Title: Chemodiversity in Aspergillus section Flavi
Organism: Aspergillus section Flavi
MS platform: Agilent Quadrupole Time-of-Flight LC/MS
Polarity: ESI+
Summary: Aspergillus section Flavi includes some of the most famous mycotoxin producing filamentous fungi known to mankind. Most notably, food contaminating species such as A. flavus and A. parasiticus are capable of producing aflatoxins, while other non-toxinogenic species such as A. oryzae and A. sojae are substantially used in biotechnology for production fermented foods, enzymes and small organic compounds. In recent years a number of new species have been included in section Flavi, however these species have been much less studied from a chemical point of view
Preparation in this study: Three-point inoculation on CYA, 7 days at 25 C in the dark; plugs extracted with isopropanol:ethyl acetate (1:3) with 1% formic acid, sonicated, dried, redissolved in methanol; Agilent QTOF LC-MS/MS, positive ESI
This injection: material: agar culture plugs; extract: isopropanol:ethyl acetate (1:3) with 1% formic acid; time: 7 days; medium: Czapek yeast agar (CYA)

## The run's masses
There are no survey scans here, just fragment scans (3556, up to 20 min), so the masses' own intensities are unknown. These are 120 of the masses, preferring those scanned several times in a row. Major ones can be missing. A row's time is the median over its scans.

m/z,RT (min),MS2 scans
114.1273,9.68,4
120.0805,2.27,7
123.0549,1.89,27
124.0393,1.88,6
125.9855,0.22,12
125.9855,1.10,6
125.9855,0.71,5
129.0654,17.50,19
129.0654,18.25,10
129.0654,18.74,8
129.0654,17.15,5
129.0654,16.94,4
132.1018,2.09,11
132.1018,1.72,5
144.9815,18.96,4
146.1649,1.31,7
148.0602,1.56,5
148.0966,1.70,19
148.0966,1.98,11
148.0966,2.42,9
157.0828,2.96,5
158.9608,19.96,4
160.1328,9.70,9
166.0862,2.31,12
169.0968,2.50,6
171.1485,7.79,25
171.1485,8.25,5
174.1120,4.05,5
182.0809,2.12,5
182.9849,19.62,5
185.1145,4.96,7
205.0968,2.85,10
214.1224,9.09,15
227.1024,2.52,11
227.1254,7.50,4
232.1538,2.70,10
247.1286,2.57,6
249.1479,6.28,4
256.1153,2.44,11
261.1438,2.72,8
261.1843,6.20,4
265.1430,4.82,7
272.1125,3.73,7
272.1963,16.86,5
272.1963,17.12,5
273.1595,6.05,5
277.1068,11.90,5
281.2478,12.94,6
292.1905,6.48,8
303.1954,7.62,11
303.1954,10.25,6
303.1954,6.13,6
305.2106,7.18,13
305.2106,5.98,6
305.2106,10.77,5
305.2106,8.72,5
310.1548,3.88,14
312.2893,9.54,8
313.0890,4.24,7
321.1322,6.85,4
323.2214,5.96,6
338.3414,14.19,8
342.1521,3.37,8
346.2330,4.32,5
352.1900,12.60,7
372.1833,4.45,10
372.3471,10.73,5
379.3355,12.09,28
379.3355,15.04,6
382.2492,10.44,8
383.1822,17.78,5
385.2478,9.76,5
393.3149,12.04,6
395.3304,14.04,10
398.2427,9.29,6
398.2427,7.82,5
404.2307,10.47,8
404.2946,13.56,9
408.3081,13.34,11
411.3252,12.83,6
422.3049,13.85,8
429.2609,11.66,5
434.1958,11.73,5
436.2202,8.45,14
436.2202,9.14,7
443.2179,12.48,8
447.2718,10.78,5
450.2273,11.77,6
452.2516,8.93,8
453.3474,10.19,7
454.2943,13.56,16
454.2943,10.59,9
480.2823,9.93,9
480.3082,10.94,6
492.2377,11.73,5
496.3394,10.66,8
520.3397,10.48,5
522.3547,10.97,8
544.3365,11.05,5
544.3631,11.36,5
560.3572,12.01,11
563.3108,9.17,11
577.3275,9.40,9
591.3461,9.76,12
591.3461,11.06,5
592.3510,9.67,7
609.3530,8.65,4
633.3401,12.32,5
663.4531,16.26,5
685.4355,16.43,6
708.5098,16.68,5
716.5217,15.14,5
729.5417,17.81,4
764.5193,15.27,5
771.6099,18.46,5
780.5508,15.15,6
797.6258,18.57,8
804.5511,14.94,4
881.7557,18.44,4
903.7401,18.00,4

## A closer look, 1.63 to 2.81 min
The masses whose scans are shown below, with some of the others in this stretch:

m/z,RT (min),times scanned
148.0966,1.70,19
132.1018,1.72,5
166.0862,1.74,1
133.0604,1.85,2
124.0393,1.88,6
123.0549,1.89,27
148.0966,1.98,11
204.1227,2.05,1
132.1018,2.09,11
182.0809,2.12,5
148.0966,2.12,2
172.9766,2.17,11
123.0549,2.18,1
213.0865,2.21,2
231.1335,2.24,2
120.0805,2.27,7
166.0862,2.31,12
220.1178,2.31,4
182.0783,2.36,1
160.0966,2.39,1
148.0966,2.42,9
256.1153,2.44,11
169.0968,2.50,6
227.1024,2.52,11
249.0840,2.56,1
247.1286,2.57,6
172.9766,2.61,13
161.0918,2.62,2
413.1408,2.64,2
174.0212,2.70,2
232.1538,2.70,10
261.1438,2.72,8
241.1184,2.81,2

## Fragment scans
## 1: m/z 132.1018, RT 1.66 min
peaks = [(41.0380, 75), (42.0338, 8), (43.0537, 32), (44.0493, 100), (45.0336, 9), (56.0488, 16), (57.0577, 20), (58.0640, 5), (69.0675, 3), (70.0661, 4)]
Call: Ion C6H14NO2+, likely [M+H]+ of C6H13NO2; structure open. (p = 1.00). Class: Carboxylic acids and derivatives.
Ranked candidates for C6H13NO2 [M+H]+:
- Leucine, CC(C)CC(N)C(=O)O: 0.40
- Isoleucine, CCC(C)C(N)C(=O)O: 0.20
- not listed: 0.40
Assigned peaks:
- 41.0380 = C3H5+
- 42.0338 = C2H4N+
- 43.0537 = C3H7+
- 44.0493 = C2H6N+
- 45.0336 = C2H5O+
- 56.0488 = C3H6N+

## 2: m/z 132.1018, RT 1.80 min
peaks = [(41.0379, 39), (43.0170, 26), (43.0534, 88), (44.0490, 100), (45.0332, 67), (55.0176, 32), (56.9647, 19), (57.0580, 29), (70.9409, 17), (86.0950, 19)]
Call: Tentatively Leucine, CC(C)CC(N)C(=O)O or a related isomer (C6H13NO2, [M+H]+). (p = 0.68). Class: Carboxylic acids and derivatives.
Assigned peaks:
- 41.0379 = C3H5+
- 43.0170 = C2H3O+
- 43.0534 = C3H7+
- 44.0490 = C2H6N+
- 45.0332 = C2H5O+
- 55.0176 = C3H3O+

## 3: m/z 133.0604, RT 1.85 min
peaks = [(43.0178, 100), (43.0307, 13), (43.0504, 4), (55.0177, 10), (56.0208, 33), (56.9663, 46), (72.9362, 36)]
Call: Ion C4H9N2O3+, likely [M+H]+ of C4H8N2O3; structure open. Much of the strong signal is not assigned to this ion.

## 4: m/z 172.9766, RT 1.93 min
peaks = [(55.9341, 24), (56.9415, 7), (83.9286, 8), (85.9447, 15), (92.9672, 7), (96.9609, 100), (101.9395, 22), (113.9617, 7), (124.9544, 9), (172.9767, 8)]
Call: Reads as inorganic or metal-containing ion. (p = 0.80)

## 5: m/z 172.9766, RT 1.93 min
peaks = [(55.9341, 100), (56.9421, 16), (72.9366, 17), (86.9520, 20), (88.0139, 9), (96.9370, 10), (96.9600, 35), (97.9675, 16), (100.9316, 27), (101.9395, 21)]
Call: Reads as inorganic or metal-containing ion. (p = 0.80)

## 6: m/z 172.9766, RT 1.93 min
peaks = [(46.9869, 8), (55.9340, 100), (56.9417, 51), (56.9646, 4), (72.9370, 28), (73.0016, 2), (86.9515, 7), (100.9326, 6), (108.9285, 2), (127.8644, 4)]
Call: Reads as inorganic or metal-containing ion. (p = 0.80)

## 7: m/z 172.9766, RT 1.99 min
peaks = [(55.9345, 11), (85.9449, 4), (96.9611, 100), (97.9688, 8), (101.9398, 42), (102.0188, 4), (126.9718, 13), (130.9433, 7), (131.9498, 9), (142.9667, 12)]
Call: Reads as inorganic or metal-containing ion. (p = 0.80)

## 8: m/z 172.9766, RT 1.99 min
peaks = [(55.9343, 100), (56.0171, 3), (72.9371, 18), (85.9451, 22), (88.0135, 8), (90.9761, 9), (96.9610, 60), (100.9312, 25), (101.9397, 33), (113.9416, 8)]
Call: Reads as inorganic or metal-containing ion. (p = 0.80)

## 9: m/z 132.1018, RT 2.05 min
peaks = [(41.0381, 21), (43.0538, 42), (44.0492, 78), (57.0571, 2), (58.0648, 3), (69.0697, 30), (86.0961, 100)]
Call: Tentatively Isoleucine, CCC(C)C(N)C(=O)O or a related isomer (C6H13NO2, [M+H]+). (p = 0.66). Class: Carboxylic acids and derivatives.
Assigned peaks:
- 41.0381 = C3H5+
- 43.0538 = C3H7+
- 44.0492 = C2H6N+
- 69.0697 = C5H9+
- 86.0961 = C5H12N+

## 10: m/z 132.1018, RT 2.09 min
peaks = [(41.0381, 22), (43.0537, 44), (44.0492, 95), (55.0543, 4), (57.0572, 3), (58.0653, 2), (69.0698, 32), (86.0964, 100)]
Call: Tentatively Isoleucine, CCC(C)C(N)C(=O)O or a related isomer (C6H13NO2, [M+H]+). (p = 0.66). Class: Carboxylic acids and derivatives.
Assigned peaks:
- 41.0381 = C3H5+
- 43.0537 = C3H7+
- 44.0492 = C2H6N+
- 55.0543 = C4H7+
- 69.0698 = C5H9+
- 86.0964 = C5H12N+

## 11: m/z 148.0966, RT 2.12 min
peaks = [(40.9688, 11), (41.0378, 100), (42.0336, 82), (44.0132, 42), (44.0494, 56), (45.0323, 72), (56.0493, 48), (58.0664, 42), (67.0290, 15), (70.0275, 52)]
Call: Ion formula C6H14NO3+; adduct and structure open. This scan alone may not settle the call. (p = 0.98).
Assigned peaks:
- 41.0378 = C3H5+
- 42.0336 = C2H4N+
- 44.0132 = CH2NO+
- 44.0494 = C2H6N+
- 56.0493 = C3H6N+

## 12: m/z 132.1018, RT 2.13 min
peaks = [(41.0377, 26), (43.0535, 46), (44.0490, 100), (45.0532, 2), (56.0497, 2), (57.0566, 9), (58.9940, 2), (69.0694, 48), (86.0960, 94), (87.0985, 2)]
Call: Tentatively Isoleucine, CCC(C)C(N)C(=O)O or a related isomer (C6H13NO2, [M+H]+). (p = 0.66). Class: Carboxylic acids and derivatives.
Assigned peaks:
- 41.0377 = C3H5+
- 43.0535 = C3H7+
- 44.0490 = C2H6N+
- 69.0694 = C5H9+
- 86.0960 = C5H12N+

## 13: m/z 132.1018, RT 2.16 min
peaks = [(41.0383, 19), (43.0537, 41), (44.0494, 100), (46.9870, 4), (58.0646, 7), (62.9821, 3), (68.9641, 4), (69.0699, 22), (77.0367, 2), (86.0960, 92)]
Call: Tentatively Isoleucine, CCC(C)C(N)C(=O)O or a related isomer (C6H13NO2, [M+H]+). (p = 0.66). Class: Carboxylic acids and derivatives.
Assigned peaks:
- 41.0383 = C3H5+
- 43.0537 = C3H7+
- 44.0494 = C2H6N+
- 58.0646 = C3H8N+
- 69.0699 = C5H9+
- 86.0960 = C5H12N+

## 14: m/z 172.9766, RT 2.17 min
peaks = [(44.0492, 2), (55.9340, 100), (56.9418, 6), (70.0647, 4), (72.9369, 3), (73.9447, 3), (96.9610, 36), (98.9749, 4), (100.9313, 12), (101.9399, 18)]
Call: Reads as inorganic or metal-containing ion. (p = 0.80)

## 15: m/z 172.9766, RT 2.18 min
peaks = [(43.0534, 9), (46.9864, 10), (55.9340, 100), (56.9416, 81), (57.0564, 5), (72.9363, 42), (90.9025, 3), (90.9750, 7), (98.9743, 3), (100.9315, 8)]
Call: Reads as inorganic or metal-containing ion. (p = 0.80)

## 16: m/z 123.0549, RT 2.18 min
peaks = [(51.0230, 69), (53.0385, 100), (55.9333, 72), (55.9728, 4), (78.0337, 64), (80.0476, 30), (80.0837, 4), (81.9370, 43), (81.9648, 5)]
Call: C6H6N2O, seen as [M+H]+; assigned to Nicotinamide, NC(=O)c1cccnc1. (p = 0.92). Class: Pyridines and derivatives. This scan alone may not settle the call.
Ranked candidates for C6H6N2O [M+H]+:
- Nicotinamide, NC(=O)c1cccnc1: 0.92
- not listed: 0.08
Assigned peaks:
- 51.0230 = C4H3+
- 53.0385 = C4H5+
- 78.0337 = C5H4N+

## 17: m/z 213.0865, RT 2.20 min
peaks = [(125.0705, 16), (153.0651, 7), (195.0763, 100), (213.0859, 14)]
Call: Best ion formula, uncertain: C9H13N2O4+. (p = 0.78).
Assigned peaks:
- 125.0705 = C6H9N2O+
- 153.0651 = C7H9N2O2+
- 195.0763 = C9H11N2O3+
- 213.0859 = C9H13N2O4+ (precursor)

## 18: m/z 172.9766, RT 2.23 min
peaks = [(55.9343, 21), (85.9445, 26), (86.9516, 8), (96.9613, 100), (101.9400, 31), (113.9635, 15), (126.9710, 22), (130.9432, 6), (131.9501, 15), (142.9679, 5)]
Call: Reads as inorganic or metal-containing ion. (p = 0.80)

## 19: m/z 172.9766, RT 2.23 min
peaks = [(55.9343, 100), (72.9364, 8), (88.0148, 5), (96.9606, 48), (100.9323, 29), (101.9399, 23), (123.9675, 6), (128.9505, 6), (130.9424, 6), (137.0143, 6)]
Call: Reads as inorganic or metal-containing ion. (p = 0.80)

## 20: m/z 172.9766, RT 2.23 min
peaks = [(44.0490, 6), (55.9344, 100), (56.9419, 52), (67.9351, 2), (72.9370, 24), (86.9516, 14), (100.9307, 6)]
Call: Reads as inorganic or metal-containing ion. (p = 0.80)

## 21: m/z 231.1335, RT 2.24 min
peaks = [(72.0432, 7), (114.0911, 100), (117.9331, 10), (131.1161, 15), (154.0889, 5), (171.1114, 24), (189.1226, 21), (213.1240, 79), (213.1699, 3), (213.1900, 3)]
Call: Best ion formula, uncertain: C10H19N2O4+. This scan alone may not settle the call. (p = 0.73).
Assigned peaks:
- 72.0432 = C3H6NO+
- 114.0911 = C6H12NO+
- 171.1114 = C8H15N2O2+
- 189.1226 = C8H17N2O3+

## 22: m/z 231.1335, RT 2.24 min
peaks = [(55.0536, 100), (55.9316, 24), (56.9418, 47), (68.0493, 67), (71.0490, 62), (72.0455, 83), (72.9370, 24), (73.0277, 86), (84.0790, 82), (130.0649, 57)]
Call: Best ion formula, uncertain: C10H19N2O4+. (p = 0.75).
Assigned peaks:
- 55.0536 = C4H7+
- 68.0493 = C4H6N+
- 71.0490 = C4H7O+
- 73.0277 = C3H5O2+
- 130.0649 = C9H8N+

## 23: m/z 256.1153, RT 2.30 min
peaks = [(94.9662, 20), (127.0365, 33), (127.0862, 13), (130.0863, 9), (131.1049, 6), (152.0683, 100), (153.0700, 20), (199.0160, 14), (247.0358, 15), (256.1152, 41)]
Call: By mass alone: 130.0863 C6H12NO2+, 127.0862 C6H11N2O+.

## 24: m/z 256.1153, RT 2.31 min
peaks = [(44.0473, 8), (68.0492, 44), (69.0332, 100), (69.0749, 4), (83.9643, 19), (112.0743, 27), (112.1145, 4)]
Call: By mass alone: 69.0332 C4H5O+, 68.0492 C4H6N+.

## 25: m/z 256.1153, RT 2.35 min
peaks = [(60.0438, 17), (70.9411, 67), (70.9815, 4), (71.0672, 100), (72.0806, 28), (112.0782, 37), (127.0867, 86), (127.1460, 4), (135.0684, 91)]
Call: By mass alone: 127.0867 C6H11N2O+, 72.0806 C4H10N+, 60.0438 C2H6NO+.

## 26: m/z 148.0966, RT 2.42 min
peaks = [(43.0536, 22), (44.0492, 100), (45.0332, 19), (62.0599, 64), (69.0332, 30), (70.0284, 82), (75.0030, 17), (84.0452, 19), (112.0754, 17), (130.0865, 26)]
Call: Ion formula C6H14NO3+; adduct and structure open. (p = 1.00). Class: Organonitrogen compounds.
Assigned peaks:
- 43.0536 = C3H7+
- 44.0492 = C2H6N+
- 45.0332 = C2H5O+
- 62.0599 = C2H8NO+
- 69.0332 = C4H5O+
- 70.0284 = C3H4NO+
- 84.0452 = C4H6NO+
- 112.0754 = C6H10NO+
- 130.0865 = C6H12NO2+

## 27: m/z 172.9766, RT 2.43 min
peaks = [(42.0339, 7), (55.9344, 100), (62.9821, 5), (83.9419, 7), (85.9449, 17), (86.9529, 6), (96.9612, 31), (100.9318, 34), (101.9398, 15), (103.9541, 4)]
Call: Reads as inorganic or metal-containing ion. (p = 0.80)

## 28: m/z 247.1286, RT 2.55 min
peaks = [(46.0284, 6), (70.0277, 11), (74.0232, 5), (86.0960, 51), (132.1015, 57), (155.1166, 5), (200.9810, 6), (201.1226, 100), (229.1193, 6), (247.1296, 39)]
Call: Ion C10H19N2O5+, likely [M+H]+ of C10H18N2O5; structure open. (p = 0.97).
Ranked candidates for C10H18N2O5 [M+H]+:
- beta-Aspartylleucine, CC(C)CC(NC(=O)CC(N)C(=O)O)C(=O)O: 0.43
- Asp-Ile, CCC(C)C(NC(=O)C(N)CC(=O)O)C(=O)O: 0.03
- not listed: 0.54
Assigned peaks:
- 46.0284 = CH4NO+
- 70.0277 = C3H4NO+
- 74.0232 = C2H4NO2+
- 86.0960 = C5H12N+
- 132.1015 = C6H14NO2+
- 155.1166 = C8H15N2O+
- 201.1226 = C9H17N2O3+
- 247.1296 = C10H19N2O5+ (precursor)

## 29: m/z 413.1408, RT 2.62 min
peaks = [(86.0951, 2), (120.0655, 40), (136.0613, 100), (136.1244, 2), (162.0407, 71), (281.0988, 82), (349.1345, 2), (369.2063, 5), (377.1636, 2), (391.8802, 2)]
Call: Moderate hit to N6-Threonylcarbamoyladenosine, CC(O)C(NC(=O)Nc1ncnc2c1ncn2C1OC(CO)C(O)C1O)C(=O)O; C15H20N6O8 as [M+H]+. The formula is firmer than the structure. Belongs to Nucleosides, nucleotides, and analogues > Purine nucleosides.
Assigned peaks:
- 120.0655 = C4H10NO3+
- 136.0613 = C5H6N5+
- 162.0407 = C6H4N5O+
- 281.0988 = C10H13N6O4+

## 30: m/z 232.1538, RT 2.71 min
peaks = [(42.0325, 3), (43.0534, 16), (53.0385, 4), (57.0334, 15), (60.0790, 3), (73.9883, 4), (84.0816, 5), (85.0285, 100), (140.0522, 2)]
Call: Ion formula C11H22NO4+; adduct and structure open. (p = 1.00). Class: Fatty Acyls.
Assigned peaks:
- 43.0534 = C3H7+
- 57.0334 = C3H5O+
- 85.0285 = C4H5O2+

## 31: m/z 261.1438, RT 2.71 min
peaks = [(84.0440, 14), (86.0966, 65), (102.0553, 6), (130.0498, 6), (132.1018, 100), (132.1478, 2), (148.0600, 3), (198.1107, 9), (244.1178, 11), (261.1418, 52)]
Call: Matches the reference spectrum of gamma-Glutamylleucine. Formula C11H20N2O5, ion [M+H]+, structure CC(C)CC(NC(=O)CCC(N)C(=O)O)C(=O)O. Regioisomers cannot be ruled out by MS2. (Organic acids and derivatives > Carboxylic acids and derivatives).
Assigned peaks:
- 84.0440 = C4H6NO+
- 86.0966 = C5H12N+
- 102.0553 = C4H8NO2+
- 130.0498 = C5H8NO3+
- 132.1018 = C6H14NO2+
- 244.1178 = C11H18NO5+
- 261.1418 = C11H21N2O5+ (precursor)

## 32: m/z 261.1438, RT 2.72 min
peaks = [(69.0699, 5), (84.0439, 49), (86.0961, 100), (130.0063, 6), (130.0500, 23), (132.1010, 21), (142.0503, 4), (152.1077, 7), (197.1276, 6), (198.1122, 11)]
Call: Putatively gamma-Glutamylleucine (C11H20N2O5, [M+H]+): CC(C)CC(NC(=O)CCC(N)C(=O)O)C(=O)O No standard was run, so an isomer is possible. Compound class: Organic acids and derivatives > Carboxylic acids and derivatives.
Assigned peaks:
- 84.0439 = C4H6NO+
- 86.0961 = C5H12N+
- 130.0500 = C5H8NO3+
- 132.1010 = C6H14NO2+
- 142.0503 = C6H8NO3+
- 197.1276 = C10H17N2O2+
- 198.1122 = C10H16NO3+

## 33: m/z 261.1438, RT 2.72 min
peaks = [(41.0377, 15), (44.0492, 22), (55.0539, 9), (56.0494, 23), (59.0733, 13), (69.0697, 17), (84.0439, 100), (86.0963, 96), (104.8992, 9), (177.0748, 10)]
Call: Ion C11H21N2O5+, likely [M+H]+ of C11H20N2O5; structure open. (p = 0.99). Class: Carboxylic acids and derivatives.
Ranked candidates for C11H20N2O5 [M+H]+:
- gamma-Glu-Ile, CCC(C)C(NC(=O)CCC(N)C(=O)O)C(=O)O: 0.15
- glutamylisoleucine, CCC(C)C(NC(=O)C(N)CCC(=O)O)C(=O)O: 0.10
- 2-[[(4S)-4-amino-4-carboxybutanoyl]amino]hexanoic acid, CCCCC(NC(=O)CCC(N)C(=O)O)C(=O)O: 0.05
- gamma-Glutamylleucine, CC(C)CC(NC(=O)CCC(N)C(=O)O)C(=O)O: 0.05
- not listed: 0.65
Assigned peaks:
- 41.0377 = C3H5+
- 44.0492 = C2H6N+
- 55.0539 = C4H7+
- 56.0494 = C3H6N+
- 69.0697 = C5H9+
- 84.0439 = C4H6NO+
- 86.0963 = C5H12N+
- 177.0748 = C7H13O5+

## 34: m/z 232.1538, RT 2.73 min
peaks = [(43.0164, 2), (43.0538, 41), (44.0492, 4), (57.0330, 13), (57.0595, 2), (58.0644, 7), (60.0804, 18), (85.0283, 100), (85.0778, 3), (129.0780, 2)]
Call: Ion formula C11H22NO4+; adduct and structure open. (p = 1.00). Class: Fatty Acyls.
Assigned peaks:
- 43.0538 = C3H7+
- 44.0492 = C2H6N+
- 57.0330 = C3H5O+
- 58.0644 = C3H8N+
- 60.0804 = C3H10N+
- 85.0283 = C4H5O2+

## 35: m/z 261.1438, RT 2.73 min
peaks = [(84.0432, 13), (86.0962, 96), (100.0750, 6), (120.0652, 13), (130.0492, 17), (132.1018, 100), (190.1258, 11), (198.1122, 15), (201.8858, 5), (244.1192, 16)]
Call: Putatively gamma-Glutamylleucine (C11H20N2O5, [M+H]+): CC(C)CC(NC(=O)CCC(N)C(=O)O)C(=O)O No standard was run, so an isomer is possible. (Carboxylic acids and derivatives).
Assigned peaks:
- 84.0432 = C4H6NO+
- 86.0962 = C5H12N+
- 130.0492 = C5H8NO3+
- 132.1018 = C6H14NO2+
- 198.1122 = C10H16NO3+

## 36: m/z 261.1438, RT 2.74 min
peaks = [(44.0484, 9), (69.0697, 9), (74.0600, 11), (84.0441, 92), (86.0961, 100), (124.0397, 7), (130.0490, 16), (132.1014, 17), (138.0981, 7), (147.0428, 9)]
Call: C11H20N2O5, [M+H]+: gamma-Glutamylleucine or an isomer (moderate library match). CC(C)CC(NC(=O)CCC(N)C(=O)O)C(=O)O. Compound class: Organic acids and derivatives / Carboxylic acids and derivatives.
Assigned peaks:
- 69.0697 = C5H9+
- 84.0441 = C4H6NO+
- 86.0961 = C5H12N+
- 130.0490 = C5H8NO3+
- 132.1014 = C6H14NO2+

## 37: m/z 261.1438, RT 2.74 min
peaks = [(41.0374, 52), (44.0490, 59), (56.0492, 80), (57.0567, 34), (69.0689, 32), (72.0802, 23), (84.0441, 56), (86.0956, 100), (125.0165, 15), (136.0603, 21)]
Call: Ion C11H21N2O5+, likely [M+H]+ of C11H20N2O5; structure open. (p = 0.97). Class: Carboxylic acids and derivatives.
Ranked candidates for C11H20N2O5 [M+H]+:
- Isoleucylglutamate, CCC(C)C(N)C(=O)NC(CCC(=O)O)C(=O)O: 0.22
- gamma-Glu-Ile, CCC(C)C(NC(=O)CCC(N)C(=O)O)C(=O)O: 0.11
- glutamylisoleucine, CCC(C)C(NC(=O)C(N)CCC(=O)O)C(=O)O: 0.06
- not listed: 0.61
Assigned peaks:
- 44.0490 = C2H6N+
- 56.0492 = C3H6N+
- 69.0689 = C5H9+
- 72.0802 = C4H10N+
- 84.0441 = C4H6NO+
- 86.0956 = C5H12N+
- 136.0603 = C4H10NO4+

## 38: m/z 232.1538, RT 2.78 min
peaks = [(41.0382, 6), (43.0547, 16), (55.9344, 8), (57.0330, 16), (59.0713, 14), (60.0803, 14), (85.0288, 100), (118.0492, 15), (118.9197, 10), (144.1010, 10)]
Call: Ion formula C11H22NO4+; adduct and structure open. (p = 1.00). Class: Fatty Acyls.
Assigned peaks:
- 41.0382 = C3H5+
- 43.0547 = C3H7+
- 57.0330 = C3H5O+
- 60.0803 = C3H10N+
- 85.0288 = C4H5O2+
- 118.0492 = C4H8NO3+
- 144.1010 = C7H14NO2+

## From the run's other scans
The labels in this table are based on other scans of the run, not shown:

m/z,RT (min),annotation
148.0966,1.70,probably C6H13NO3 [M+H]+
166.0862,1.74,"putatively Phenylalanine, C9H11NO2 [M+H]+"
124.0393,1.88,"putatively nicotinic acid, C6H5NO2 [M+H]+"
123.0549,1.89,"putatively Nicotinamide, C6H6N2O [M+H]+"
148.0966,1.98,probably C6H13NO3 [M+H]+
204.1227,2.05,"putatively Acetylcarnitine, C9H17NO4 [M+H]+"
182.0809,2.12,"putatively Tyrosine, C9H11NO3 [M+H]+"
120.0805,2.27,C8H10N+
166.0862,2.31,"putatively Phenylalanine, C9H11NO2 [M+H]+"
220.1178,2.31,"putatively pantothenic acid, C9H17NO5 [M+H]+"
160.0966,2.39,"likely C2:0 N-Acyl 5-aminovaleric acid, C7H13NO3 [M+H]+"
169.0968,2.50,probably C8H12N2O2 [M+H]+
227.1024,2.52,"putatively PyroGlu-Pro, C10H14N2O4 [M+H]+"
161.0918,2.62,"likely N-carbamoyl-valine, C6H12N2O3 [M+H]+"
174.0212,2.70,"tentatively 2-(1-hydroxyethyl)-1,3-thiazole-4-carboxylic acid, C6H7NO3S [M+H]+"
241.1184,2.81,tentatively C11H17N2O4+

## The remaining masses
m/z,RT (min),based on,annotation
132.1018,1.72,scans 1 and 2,"tentatively Leucine or an isomer, C6H13NO2 [M+H]+"
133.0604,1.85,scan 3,probably C4H8N2O3 [M+H]+ (the spectrum may be mixed)
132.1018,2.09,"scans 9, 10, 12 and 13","tentatively Isoleucine or an isomer, C6H13NO2 [M+H]+"
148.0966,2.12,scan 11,probably C6H14NO3+
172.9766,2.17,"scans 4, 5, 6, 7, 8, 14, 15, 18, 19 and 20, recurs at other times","probably an inorganic or metal-containing ion (perhaps background, or a peak's tail)"
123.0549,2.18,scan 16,"likely Nicotinamide, C6H6N2O [M+H]+"
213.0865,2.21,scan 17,tentatively C9H13N2O4+
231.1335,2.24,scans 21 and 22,tentatively C10H19N2O4+
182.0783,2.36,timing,probably [M+Na]+ of the molecule that gives 160.0966 (likely C2:0 N-Acyl 5-aminovaleric acid)
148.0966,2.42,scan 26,C6H14NO3+
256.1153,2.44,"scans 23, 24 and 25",unknown
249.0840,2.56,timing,probably [M+Na]+ of the molecule that gives 227.1024 (putatively PyroGlu-Pro)
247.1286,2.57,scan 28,probably C10H18N2O5 [M+H]+
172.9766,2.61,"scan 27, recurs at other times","probably an inorganic or metal-containing ion (perhaps background, or a peak's tail)"
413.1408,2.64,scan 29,"tentatively N6-Threonylcarbamoyladenosine or an isomer, C15H20N6O8 [M+H]+"
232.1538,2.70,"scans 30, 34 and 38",C11H22NO4+
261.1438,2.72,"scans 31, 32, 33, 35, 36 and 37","putatively gamma-Glutamylleucine or an isomer, C11H20N2O5 [M+H]+"

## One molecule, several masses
- At 2.39 min, 2 masses probably come from one molecule, likely C2:0 N-Acyl 5-aminovaleric acid (C7H13NO3): 160.0966 [M+H]+ and 182.0783 [M+Na]+.
- At 2.52 min, 2 masses probably come from one molecule, putatively PyroGlu-Pro (C10H14N2O4): 227.1024 [M+H]+ and 249.0840 [M+Na]+.